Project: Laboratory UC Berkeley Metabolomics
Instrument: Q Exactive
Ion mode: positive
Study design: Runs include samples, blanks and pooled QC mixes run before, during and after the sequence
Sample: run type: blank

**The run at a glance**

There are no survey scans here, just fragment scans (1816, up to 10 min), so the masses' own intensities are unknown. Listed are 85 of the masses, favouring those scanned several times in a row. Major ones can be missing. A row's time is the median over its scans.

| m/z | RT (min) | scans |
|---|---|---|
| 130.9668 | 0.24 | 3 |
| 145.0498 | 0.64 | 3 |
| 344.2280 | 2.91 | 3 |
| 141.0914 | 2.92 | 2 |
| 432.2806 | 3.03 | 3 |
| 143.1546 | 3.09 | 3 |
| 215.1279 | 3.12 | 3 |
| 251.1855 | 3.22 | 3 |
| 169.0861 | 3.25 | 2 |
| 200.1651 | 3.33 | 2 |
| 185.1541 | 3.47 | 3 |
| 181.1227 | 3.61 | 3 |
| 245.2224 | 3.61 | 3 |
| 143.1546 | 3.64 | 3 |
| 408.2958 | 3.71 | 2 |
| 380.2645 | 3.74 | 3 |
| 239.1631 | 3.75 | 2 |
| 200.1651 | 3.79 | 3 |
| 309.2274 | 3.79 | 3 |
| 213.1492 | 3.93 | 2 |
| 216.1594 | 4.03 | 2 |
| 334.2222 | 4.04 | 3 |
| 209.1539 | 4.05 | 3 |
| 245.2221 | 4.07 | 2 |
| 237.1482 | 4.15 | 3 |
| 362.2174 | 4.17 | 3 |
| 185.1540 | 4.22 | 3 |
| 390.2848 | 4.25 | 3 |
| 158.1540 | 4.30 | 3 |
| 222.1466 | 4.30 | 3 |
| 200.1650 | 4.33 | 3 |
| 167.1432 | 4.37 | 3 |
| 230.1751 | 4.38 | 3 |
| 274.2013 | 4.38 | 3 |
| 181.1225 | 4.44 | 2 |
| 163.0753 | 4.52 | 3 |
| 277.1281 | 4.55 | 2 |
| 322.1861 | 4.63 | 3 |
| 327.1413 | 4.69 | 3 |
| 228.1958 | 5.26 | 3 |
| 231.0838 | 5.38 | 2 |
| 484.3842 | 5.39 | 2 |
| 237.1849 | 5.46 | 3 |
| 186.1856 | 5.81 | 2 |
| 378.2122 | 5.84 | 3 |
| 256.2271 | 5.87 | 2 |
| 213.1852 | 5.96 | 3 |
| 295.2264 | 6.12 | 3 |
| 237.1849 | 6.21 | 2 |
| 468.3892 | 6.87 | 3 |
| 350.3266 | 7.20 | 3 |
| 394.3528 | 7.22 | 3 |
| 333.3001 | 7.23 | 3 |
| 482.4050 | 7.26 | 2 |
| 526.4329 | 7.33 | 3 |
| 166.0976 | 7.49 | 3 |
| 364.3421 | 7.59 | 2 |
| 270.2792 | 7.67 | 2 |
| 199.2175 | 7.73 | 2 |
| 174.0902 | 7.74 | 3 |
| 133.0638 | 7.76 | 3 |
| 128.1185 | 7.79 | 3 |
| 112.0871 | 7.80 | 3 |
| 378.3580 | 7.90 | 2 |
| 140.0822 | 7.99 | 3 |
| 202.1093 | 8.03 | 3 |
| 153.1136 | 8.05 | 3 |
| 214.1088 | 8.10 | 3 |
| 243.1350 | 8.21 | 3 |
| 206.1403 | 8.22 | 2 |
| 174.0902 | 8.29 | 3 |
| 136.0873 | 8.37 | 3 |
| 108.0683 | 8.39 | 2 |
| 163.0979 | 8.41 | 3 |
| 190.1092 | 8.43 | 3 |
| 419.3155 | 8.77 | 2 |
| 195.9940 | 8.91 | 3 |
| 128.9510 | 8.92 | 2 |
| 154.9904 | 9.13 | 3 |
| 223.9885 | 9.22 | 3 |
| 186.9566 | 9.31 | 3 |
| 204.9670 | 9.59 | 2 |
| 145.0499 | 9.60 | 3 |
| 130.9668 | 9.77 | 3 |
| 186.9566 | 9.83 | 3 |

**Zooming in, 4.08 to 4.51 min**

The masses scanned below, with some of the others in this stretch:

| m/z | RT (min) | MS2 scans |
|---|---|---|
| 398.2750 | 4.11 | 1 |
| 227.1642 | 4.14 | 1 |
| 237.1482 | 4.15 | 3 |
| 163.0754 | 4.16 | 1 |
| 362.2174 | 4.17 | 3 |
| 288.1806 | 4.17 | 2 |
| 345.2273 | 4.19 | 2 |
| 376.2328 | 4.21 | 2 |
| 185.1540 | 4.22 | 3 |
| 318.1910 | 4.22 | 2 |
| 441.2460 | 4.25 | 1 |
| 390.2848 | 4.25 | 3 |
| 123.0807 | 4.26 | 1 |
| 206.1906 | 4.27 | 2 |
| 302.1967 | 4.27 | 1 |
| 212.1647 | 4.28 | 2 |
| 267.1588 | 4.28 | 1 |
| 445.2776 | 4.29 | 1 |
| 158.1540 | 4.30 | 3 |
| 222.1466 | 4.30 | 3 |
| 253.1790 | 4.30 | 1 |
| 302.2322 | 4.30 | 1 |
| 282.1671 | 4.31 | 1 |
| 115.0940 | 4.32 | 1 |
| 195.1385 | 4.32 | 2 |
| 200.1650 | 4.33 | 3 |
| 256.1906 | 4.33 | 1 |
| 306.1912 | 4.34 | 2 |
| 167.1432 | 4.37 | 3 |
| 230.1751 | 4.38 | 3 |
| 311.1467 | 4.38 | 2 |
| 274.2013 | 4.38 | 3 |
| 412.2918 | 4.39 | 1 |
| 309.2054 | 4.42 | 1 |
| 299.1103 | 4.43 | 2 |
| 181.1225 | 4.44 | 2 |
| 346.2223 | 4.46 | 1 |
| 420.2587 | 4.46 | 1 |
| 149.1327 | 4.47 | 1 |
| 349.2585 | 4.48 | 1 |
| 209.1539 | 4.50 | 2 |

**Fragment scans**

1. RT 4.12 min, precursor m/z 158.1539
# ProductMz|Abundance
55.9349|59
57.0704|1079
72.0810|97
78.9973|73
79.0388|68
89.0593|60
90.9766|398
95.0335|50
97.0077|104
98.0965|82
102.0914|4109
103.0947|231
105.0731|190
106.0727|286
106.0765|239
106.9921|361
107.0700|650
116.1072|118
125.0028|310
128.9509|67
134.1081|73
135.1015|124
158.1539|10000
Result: Tentative composition C9H20NO+. The call may need more than this one scan. Confidence 0.84.
Fragment ions:
57.0704 = C4H9+
102.0914 = C5H12NO+ (C4H8 lost)
158.1539 = C9H20NO+ (precursor)

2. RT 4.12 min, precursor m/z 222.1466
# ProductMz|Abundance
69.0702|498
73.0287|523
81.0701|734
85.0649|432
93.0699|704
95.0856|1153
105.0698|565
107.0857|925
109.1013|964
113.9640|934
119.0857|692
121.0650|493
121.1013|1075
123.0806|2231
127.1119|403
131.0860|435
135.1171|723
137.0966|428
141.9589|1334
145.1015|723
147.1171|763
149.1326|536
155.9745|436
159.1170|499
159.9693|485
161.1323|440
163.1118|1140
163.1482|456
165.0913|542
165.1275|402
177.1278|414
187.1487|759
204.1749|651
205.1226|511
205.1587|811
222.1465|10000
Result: Composition C11H21NNaO2+; not identified further. Another ion of the same compound would help confirm this. Confidence 0.93.
Fragment ions:
69.0702 = C5H9+
73.0287 = C3H5O2+
81.0701 = C6H9+
85.0649 = C5H9O+
93.0699 = C7H9+
95.0856 = C7H11+
105.0698 = C8H9+
107.0857 = C8H11+
109.1013 = C8H13+
119.0857 = C9H11+
121.0650 = C8H9O+
121.1013 = C9H13+
123.0806 = C8H11O+
127.1119 = C8H15O+ (C3H6NNaO lost)
131.0860 = C10H11+
135.1171 = C10H15+
137.0966 = C9H13O+
145.1015 = C11H13+
147.1171 = C11H15+
149.1326 = C11H17+
163.1118 = C11H15O+
165.1275 = C11H17O+
222.1465 = C11H21NNaO2+ (precursor)

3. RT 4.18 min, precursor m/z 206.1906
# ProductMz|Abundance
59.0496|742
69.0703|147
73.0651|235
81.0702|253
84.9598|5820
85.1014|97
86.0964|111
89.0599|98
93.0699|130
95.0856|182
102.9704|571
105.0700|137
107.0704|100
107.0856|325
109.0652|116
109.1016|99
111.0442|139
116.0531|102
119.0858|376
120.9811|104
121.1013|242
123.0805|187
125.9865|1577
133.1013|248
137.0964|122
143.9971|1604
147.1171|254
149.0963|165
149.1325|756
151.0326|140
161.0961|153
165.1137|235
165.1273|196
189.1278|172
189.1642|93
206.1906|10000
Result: Low-mass fragments fit 149.1325 C11H17+, 119.0858 C9H11+, 107.0856 C8H11+. No formula scored well. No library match.

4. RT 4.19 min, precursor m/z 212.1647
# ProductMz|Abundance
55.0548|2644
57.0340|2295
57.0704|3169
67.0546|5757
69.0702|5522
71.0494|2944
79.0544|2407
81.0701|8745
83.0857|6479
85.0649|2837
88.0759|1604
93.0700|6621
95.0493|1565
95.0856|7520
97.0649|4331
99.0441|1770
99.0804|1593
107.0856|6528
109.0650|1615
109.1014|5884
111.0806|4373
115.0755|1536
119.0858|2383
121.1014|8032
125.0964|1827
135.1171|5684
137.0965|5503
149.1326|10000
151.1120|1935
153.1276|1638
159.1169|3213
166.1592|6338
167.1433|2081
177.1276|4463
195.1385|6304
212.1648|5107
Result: Composition C12H22NO2+; not identified further. Confidence 1.00.
Fragment ions:
55.0548 = C4H7+
57.0340 = C3H5O+
57.0704 = C4H9+
67.0546 = C5H7+
69.0702 = C5H9+
71.0494 = C4H7O+
79.0544 = C6H7+
81.0701 = C6H9+
83.0857 = C6H11+
85.0649 = C5H9O+
88.0759 = C4H10NO+
93.0700 = C7H9+
95.0493 = C6H7O+
95.0856 = C7H11+
97.0649 = C6H9O+
99.0441 = C5H7O2+
99.0804 = C6H11O+
107.0856 = C8H11+
109.0650 = C7H9O+
109.1014 = C8H13+
111.0806 = C7H11O+
115.0755 = C6H11O2+ (C6H11N lost)
119.0858 = C9H11+
121.1014 = C9H13+ (C3H9NO2 lost)
125.0964 = C8H13O+ (C4H9NO lost)
135.1171 = C10H15+ (C2H7NO2 lost)
137.0965 = C9H13O+ (C3H9NO lost)
149.1326 = C11H17+ (CH5NO2 lost)
151.1120 = C10H15O+ (C2H7NO lost)
153.1276 = C10H17O+ (C2H5NO lost)
159.1169 = C12H15+ (2 H2O + NH3 lost)
166.1592 = C11H20N+ (CH2O2 lost)
167.1433 = C11H19O+ (CH3NO lost)
177.1276 = C12H17O+ (H2O + NH3 lost)
195.1385 = C12H19O2+ (NH3 lost)
212.1648 = C12H22NO2+ (precursor)

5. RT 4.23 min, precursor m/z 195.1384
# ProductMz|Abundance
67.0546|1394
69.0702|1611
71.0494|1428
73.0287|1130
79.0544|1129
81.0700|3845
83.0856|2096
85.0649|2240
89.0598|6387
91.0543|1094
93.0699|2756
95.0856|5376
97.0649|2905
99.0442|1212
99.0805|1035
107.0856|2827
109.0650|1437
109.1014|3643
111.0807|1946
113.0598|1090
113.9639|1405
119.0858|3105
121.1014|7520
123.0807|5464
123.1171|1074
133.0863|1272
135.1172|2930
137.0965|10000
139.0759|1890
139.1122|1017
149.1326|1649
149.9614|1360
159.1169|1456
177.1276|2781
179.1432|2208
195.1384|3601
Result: Composition C12H19O2+; not identified further. Confidence 1.00.
Fragment ions:
67.0546 = C5H7+
69.0702 = C5H9+
71.0494 = C4H7O+
73.0287 = C3H5O2+
79.0544 = C6H7+
81.0700 = C6H9+
83.0856 = C6H11+
85.0649 = C5H9O+
91.0543 = C7H7+
93.0699 = C7H9+
95.0856 = C7H11+
97.0649 = C6H9O+ (C6H10O lost)
99.0442 = C5H7O2+ (C7H12 lost)
99.0805 = C6H11O+ (C6H8O lost)
107.0856 = C8H11+ (C4H8O2 lost)
109.0650 = C7H9O+ (C5H10O lost)
109.1014 = C8H13+ (C4H6O2 lost)
111.0807 = C7H11O+ (C5H8O lost)
113.0598 = C6H9O2+ (C6H10 lost)
119.0858 = C9H11+ (C3H8O2 lost)
121.1014 = C9H13+ (C3H6O2 lost)
123.0807 = C8H11O+ (C4H8O lost)
123.1171 = C9H15+ (C3H4O2 lost)
135.1172 = C10H15+ (C2H4O2 lost)
137.0965 = C9H13O+ (C3H6O lost)
139.0759 = C8H11O2+ (C4H8 lost)
139.1122 = C9H15O+ (C3H4O lost)
149.1326 = C11H17+ (CH2O2 lost)
159.1169 = C12H15+ (2 H2O lost)
177.1276 = C12H17O+ (H2O lost)
195.1384 = C12H19O2+ (precursor)

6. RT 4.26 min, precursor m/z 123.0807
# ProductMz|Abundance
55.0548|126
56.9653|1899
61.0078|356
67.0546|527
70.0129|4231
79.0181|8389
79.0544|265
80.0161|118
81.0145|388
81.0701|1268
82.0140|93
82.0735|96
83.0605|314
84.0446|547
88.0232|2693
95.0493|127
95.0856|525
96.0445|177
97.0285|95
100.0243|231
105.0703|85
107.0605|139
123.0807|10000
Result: C8H11O+; most likely C8H10O as [M+H]+. No structure assigned. Confidence 0.99.
Fragment ions:
67.0546 = C5H7+ (C3H4O lost)
79.0181 = C5H3O+ (C3H8 lost)
81.0701 = C6H9+ (C2H2O lost)
95.0856 = C7H11+ (CO lost)
123.0807 = C8H11O+ (precursor)

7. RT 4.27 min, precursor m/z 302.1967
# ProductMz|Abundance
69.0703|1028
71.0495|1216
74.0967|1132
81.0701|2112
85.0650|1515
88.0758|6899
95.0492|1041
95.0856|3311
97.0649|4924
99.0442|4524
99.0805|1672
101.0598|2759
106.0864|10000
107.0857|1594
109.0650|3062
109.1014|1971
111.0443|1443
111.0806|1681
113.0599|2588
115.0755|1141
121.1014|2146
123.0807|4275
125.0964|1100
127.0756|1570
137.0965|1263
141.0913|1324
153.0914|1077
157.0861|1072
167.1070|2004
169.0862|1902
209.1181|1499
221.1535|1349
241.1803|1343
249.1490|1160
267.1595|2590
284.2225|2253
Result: Neutral losses: H2O + NH3 to 267.1595. Formula candidates: C15H28NO5+, score 0.57. Assuming C15H28NO5+: fragments: 267.1595 C15H23O4+, 249.1490 C15H21O3+, 241.1803 C14H25O3+, 221.1535 C14H21O2+, 209.1181 C12H17O3+, 169.0862 C9H13O3+, 167.1070 C10H15O2+, 157.0861 C8H13O3+, 153.0914 C9H13O2+, 141.0913 C8H13O2+, 137.0965 C9H13O+, 127.0756 C7H11O2+, 125.0964 C8H13O+, 123.0807 C8H11O+, 121.1014 C9H13+, 115.0755 C6H11O2+, 113.0599 C6H9O2+, 111.0806 C7H11O+, 111.0443 C6H7O2+, 109.1014 C8H13+, 109.0650 C7H9O+, 107.0857 C8H11+, 106.0864 C4H12NO2+, 101.0598 C5H9O2+, 99.0805 C6H11O+, 99.0442 C5H7O2+, 97.0649 C6H9O+, 95.0856 C7H11+, 95.0492 C6H7O+, 88.0758 C4H10NO+, 85.0650 C5H9O+, 81.0701 C6H9+, 74.0967 C4H12N+, 71.0495 C4H7O+, 69.0703 C5H9+. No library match.

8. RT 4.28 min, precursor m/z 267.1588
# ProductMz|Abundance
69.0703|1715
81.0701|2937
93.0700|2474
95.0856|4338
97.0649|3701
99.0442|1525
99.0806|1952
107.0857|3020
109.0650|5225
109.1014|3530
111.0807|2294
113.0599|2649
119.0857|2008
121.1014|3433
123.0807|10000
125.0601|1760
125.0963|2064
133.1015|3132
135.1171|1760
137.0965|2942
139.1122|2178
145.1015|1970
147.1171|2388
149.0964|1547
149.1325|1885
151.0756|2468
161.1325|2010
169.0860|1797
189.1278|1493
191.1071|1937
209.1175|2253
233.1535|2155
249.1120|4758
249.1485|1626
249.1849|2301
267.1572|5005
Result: Neutral losses: H2O to 249.1485, C5H8O4 to 135.1171, C6H10O4 to 121.1014. Low-mass fragments fit 161.1325 C12H17+, 151.0756 C9H11O2+, 149.1325 C11H17+, 149.0964 C10H13O+, 147.1171 C11H15+, 145.1015 C11H13+, 139.1122 C9H15O+, 137.0965 C9H13O+, 135.1171 C10H15+, 133.1015 C10H13+, 125.0963 C8H13O+, 125.0601 C7H9O2+, 123.0807 C8H11O+, 121.1014 C9H13+, 119.0857 C9H11+, 113.0599 C6H9O2+, 111.0807 C7H11O+, 109.1014 C8H13+, 109.0650 C7H9O+, 107.0857 C8H11+, 99.0806 C6H11O+, 99.0442 C5H7O2+, 97.0649 C6H9O+, 95.0856 C7H11+, 93.0700 C7H9+, 81.0701 C6H9+, 69.0703 C5H9+. No formula scored well. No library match.

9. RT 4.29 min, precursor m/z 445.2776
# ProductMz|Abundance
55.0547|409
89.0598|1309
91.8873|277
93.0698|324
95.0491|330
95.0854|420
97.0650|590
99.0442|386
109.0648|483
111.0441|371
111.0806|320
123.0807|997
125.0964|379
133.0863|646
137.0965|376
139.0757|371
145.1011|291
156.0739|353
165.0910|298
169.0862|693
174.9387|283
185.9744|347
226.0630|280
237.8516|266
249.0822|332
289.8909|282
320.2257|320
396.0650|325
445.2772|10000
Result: Low-mass fragments fit 169.0862 C9H13O3+, 145.1011 C11H13+, 139.0757 C8H11O2+, 137.0965 C9H13O+, 133.0863 C6H13O3+, 125.0964 C8H13O+, 123.0807 C8H11O+, 111.0806 C7H11O+, 111.0441 C6H7O2+, 109.0648 C7H9O+, 99.0442 C5H7O2+, 97.0650 C6H9O+, 95.0854 C7H11+, 95.0491 C6H7O+, 93.0698 C7H9+, 89.0598 C4H9O2+, 55.0547 C4H7+. No formula scored well. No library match.

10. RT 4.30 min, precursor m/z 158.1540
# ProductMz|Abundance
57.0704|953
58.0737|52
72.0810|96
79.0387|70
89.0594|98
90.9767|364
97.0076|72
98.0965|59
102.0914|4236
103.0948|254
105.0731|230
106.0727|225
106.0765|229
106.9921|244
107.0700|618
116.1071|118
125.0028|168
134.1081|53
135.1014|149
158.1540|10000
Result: Tentative composition C9H20NO+. The call may need more than this one scan. Confidence 0.84.
Fragment ions:
57.0704 = C4H9+
102.0914 = C5H12NO+ (C4H8 lost)
158.1540 = C9H20NO+ (precursor)

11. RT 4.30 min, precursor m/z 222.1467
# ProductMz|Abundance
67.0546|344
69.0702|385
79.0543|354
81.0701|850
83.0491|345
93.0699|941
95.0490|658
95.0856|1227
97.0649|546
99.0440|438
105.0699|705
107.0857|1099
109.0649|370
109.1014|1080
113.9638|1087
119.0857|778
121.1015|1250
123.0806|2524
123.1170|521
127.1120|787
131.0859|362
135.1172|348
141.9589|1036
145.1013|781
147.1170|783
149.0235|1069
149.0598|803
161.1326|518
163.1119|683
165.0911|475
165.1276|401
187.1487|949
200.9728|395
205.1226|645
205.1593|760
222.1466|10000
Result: Composition C11H21NNaO2+; not identified further. Another ion of the same compound would help confirm this. Confidence 0.91.
Fragment ions:
67.0546 = C5H7+
69.0702 = C5H9+
79.0543 = C6H7+
81.0701 = C6H9+
83.0491 = C5H7O+
93.0699 = C7H9+
95.0490 = C6H7O+
95.0856 = C7H11+
97.0649 = C6H9O+
99.0440 = C5H7O2+
105.0699 = C8H9+
107.0857 = C8H11+
109.0649 = C7H9O+
109.1014 = C8H13+
119.0857 = C9H11+
121.1015 = C9H13+
123.0806 = C8H11O+
123.1170 = C9H15+ (C2H6NNaO2 lost)
127.1120 = C8H15O+ (C3H6NNaO lost)
131.0859 = C10H11+
135.1172 = C10H15+
145.1013 = C11H13+
147.1170 = C11H15+
163.1119 = C11H15O+
165.1276 = C11H17O+
222.1466 = C11H21NNaO2+ (precursor)

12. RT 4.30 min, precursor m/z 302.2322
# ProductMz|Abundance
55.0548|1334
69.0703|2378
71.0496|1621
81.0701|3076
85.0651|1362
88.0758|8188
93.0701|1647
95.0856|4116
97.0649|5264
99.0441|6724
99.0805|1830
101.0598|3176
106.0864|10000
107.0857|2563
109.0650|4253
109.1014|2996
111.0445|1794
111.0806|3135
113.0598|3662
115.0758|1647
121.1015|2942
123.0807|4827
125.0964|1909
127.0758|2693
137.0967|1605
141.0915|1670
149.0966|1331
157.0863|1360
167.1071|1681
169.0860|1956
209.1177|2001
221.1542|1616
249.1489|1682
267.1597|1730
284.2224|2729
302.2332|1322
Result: Tentative composition C16H32NO4+. The call may need more than this one scan. Confidence 0.67.
Fragment ions:
55.0548 = C4H7+
69.0703 = C5H9+
71.0496 = C4H7O+
81.0701 = C6H9+
85.0651 = C5H9O+
93.0701 = C7H9+
95.0856 = C7H11+
97.0649 = C6H9O+
99.0441 = C5H7O2+
99.0805 = C6H11O+
101.0598 = C5H9O2+
107.0857 = C8H11+
109.0650 = C7H9O+
109.1014 = C8H13+
111.0445 = C6H7O2+
111.0806 = C7H11O+
113.0598 = C6H9O2+
115.0758 = C6H11O2+
121.1015 = C9H13+
123.0807 = C8H11O+
125.0964 = C8H13O+
127.0758 = C7H11O2+
137.0967 = C9H13O+
141.0915 = C8H13O2+
149.0966 = C10H13O+
157.0863 = C8H13O3+
221.1542 = C14H21O2+
284.2224 = C16H30NO3+ (H2O lost)
302.2332 = C16H32NO4+ (precursor)

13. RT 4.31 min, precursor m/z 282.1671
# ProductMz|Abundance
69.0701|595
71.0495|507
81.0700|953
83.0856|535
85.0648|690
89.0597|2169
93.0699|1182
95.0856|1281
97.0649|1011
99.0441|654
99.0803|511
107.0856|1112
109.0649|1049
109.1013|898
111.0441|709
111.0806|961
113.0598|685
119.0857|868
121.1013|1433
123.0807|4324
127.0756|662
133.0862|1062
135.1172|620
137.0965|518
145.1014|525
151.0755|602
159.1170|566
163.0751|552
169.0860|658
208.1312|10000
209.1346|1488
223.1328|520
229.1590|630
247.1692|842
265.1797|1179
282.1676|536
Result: Low-mass fragments fit 133.0862 C6H13O3+, 127.0756 C7H11O2+, 113.0598 C6H9O2+, 111.0806 C7H11O+, 109.1013 C8H13+, 99.0803 C6H11O+, 99.0441 C5H7O2+, 97.0649 C6H9O+, 95.0856 C7H11+, 89.0597 C4H9O2+, 85.0648 C5H9O+, 83.0856 C6H11+, 81.0700 C6H9+, 71.0495 C4H7O+, 69.0701 C5H9+. No formula scored well. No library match.

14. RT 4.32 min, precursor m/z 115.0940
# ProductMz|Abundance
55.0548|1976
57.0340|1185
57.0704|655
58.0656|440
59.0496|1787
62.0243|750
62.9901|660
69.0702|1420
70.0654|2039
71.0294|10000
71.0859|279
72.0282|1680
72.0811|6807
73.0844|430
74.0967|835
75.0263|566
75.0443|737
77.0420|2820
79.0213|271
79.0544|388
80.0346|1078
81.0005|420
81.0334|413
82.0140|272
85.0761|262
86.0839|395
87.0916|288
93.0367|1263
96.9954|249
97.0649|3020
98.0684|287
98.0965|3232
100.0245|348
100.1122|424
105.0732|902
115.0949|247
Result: No formula scored well. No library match.

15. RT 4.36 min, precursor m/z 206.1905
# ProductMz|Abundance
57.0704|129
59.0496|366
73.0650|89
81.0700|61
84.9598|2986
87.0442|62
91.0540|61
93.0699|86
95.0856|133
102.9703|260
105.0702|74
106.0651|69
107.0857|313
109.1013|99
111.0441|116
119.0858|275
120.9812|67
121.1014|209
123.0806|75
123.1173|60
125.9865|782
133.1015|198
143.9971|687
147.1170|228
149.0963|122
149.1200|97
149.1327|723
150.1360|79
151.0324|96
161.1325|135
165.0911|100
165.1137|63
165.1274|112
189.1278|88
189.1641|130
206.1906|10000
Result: Low-mass fragments fit 149.1327 C11H17+, 147.1170 C11H15+, 133.1015 C10H13+, 121.1014 C9H13+, 119.0858 C9H11+, 107.0857 C8H11+. No formula scored well. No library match.

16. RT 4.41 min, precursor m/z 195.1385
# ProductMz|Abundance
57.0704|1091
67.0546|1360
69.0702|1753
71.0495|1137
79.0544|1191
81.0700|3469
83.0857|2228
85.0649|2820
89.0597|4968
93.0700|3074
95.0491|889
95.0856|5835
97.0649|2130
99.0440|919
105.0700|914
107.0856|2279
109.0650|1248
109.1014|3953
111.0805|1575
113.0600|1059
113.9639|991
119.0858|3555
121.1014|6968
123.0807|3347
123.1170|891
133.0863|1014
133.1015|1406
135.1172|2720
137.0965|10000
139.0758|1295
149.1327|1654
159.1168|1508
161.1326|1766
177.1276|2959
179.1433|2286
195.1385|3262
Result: Composition C12H19O2+; not identified further. Confidence 1.00.
Fragment ions:
57.0704 = C4H9+
67.0546 = C5H7+
69.0702 = C5H9+
71.0495 = C4H7O+
79.0544 = C6H7+
81.0700 = C6H9+
83.0857 = C6H11+
85.0649 = C5H9O+
93.0700 = C7H9+
95.0491 = C6H7O+
95.0856 = C7H11+
97.0649 = C6H9O+ (C6H10O lost)
99.0440 = C5H7O2+ (C7H12 lost)
105.0700 = C8H9+ (C4H10O2 lost)
107.0856 = C8H11+ (C4H8O2 lost)
109.0650 = C7H9O+ (C5H10O lost)
109.1014 = C8H13+ (C4H6O2 lost)
111.0805 = C7H11O+ (C5H8O lost)
113.0600 = C6H9O2+ (C6H10 lost)
119.0858 = C9H11+ (C3H8O2 lost)
121.1014 = C9H13+ (C3H6O2 lost)
123.0807 = C8H11O+ (C4H8O lost)
123.1170 = C9H15+ (C3H4O2 lost)
133.1015 = C10H13+ (C2H6O2 lost)
135.1172 = C10H15+ (C2H4O2 lost)
137.0965 = C9H13O+ (C3H6O lost)
139.0758 = C8H11O2+ (C4H8 lost)
149.1327 = C11H17+ (CH2O2 lost)
159.1168 = C12H15+ (2 H2O lost)
177.1276 = C12H17O+ (H2O lost)
195.1385 = C12H19O2+ (precursor)

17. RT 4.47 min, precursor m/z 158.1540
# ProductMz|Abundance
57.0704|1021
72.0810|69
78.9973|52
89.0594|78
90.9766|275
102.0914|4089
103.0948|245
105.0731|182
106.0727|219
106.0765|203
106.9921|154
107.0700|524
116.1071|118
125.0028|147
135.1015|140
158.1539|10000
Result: Tentative composition C9H20NO+. The call may need more than this one scan. Confidence 0.84.
Fragment ions:
57.0704 = C4H9+
102.0914 = C5H12NO+ (C4H8 lost)
158.1539 = C9H20NO+ (precursor)

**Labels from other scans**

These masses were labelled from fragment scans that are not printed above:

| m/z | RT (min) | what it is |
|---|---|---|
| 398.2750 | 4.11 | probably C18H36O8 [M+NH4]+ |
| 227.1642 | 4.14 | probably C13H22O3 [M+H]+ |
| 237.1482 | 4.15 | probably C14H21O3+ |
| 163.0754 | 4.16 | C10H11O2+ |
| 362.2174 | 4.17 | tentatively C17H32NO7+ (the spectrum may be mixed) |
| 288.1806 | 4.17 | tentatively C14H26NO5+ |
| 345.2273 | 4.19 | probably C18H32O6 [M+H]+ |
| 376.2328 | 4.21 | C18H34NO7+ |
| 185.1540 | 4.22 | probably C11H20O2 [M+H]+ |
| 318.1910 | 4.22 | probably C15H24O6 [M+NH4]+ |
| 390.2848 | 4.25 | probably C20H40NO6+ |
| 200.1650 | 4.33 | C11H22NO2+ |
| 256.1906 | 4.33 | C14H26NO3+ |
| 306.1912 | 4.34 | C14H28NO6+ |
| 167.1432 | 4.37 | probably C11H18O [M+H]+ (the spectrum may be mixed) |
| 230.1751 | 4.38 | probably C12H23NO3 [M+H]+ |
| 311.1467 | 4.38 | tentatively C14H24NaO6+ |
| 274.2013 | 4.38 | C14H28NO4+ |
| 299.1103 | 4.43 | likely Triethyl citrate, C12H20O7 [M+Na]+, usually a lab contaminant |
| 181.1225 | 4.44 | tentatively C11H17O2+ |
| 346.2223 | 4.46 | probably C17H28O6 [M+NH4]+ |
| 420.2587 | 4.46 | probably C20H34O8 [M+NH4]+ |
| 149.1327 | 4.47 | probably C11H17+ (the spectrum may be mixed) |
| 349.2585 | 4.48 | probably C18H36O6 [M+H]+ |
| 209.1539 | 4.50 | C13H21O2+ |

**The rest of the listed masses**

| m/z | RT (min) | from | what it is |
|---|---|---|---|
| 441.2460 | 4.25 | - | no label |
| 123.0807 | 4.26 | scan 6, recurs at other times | probably C8H10O [M+H]+ (perhaps background, or a peak's tail) |
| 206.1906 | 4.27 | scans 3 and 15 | no label |
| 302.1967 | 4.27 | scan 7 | no label |
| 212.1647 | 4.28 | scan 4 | C12H22NO2+ |
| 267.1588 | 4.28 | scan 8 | no label |
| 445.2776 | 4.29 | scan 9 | no label |
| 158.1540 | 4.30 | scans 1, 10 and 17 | tentatively C9H20NO+ |
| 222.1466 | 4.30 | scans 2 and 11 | probably C11H21NNaO2+ |
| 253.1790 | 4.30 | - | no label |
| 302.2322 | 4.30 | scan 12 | tentatively C16H32NO4+ |
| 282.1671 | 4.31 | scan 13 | no label |
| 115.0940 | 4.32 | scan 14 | no label |
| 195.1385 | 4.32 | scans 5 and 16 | C12H19O2+ |
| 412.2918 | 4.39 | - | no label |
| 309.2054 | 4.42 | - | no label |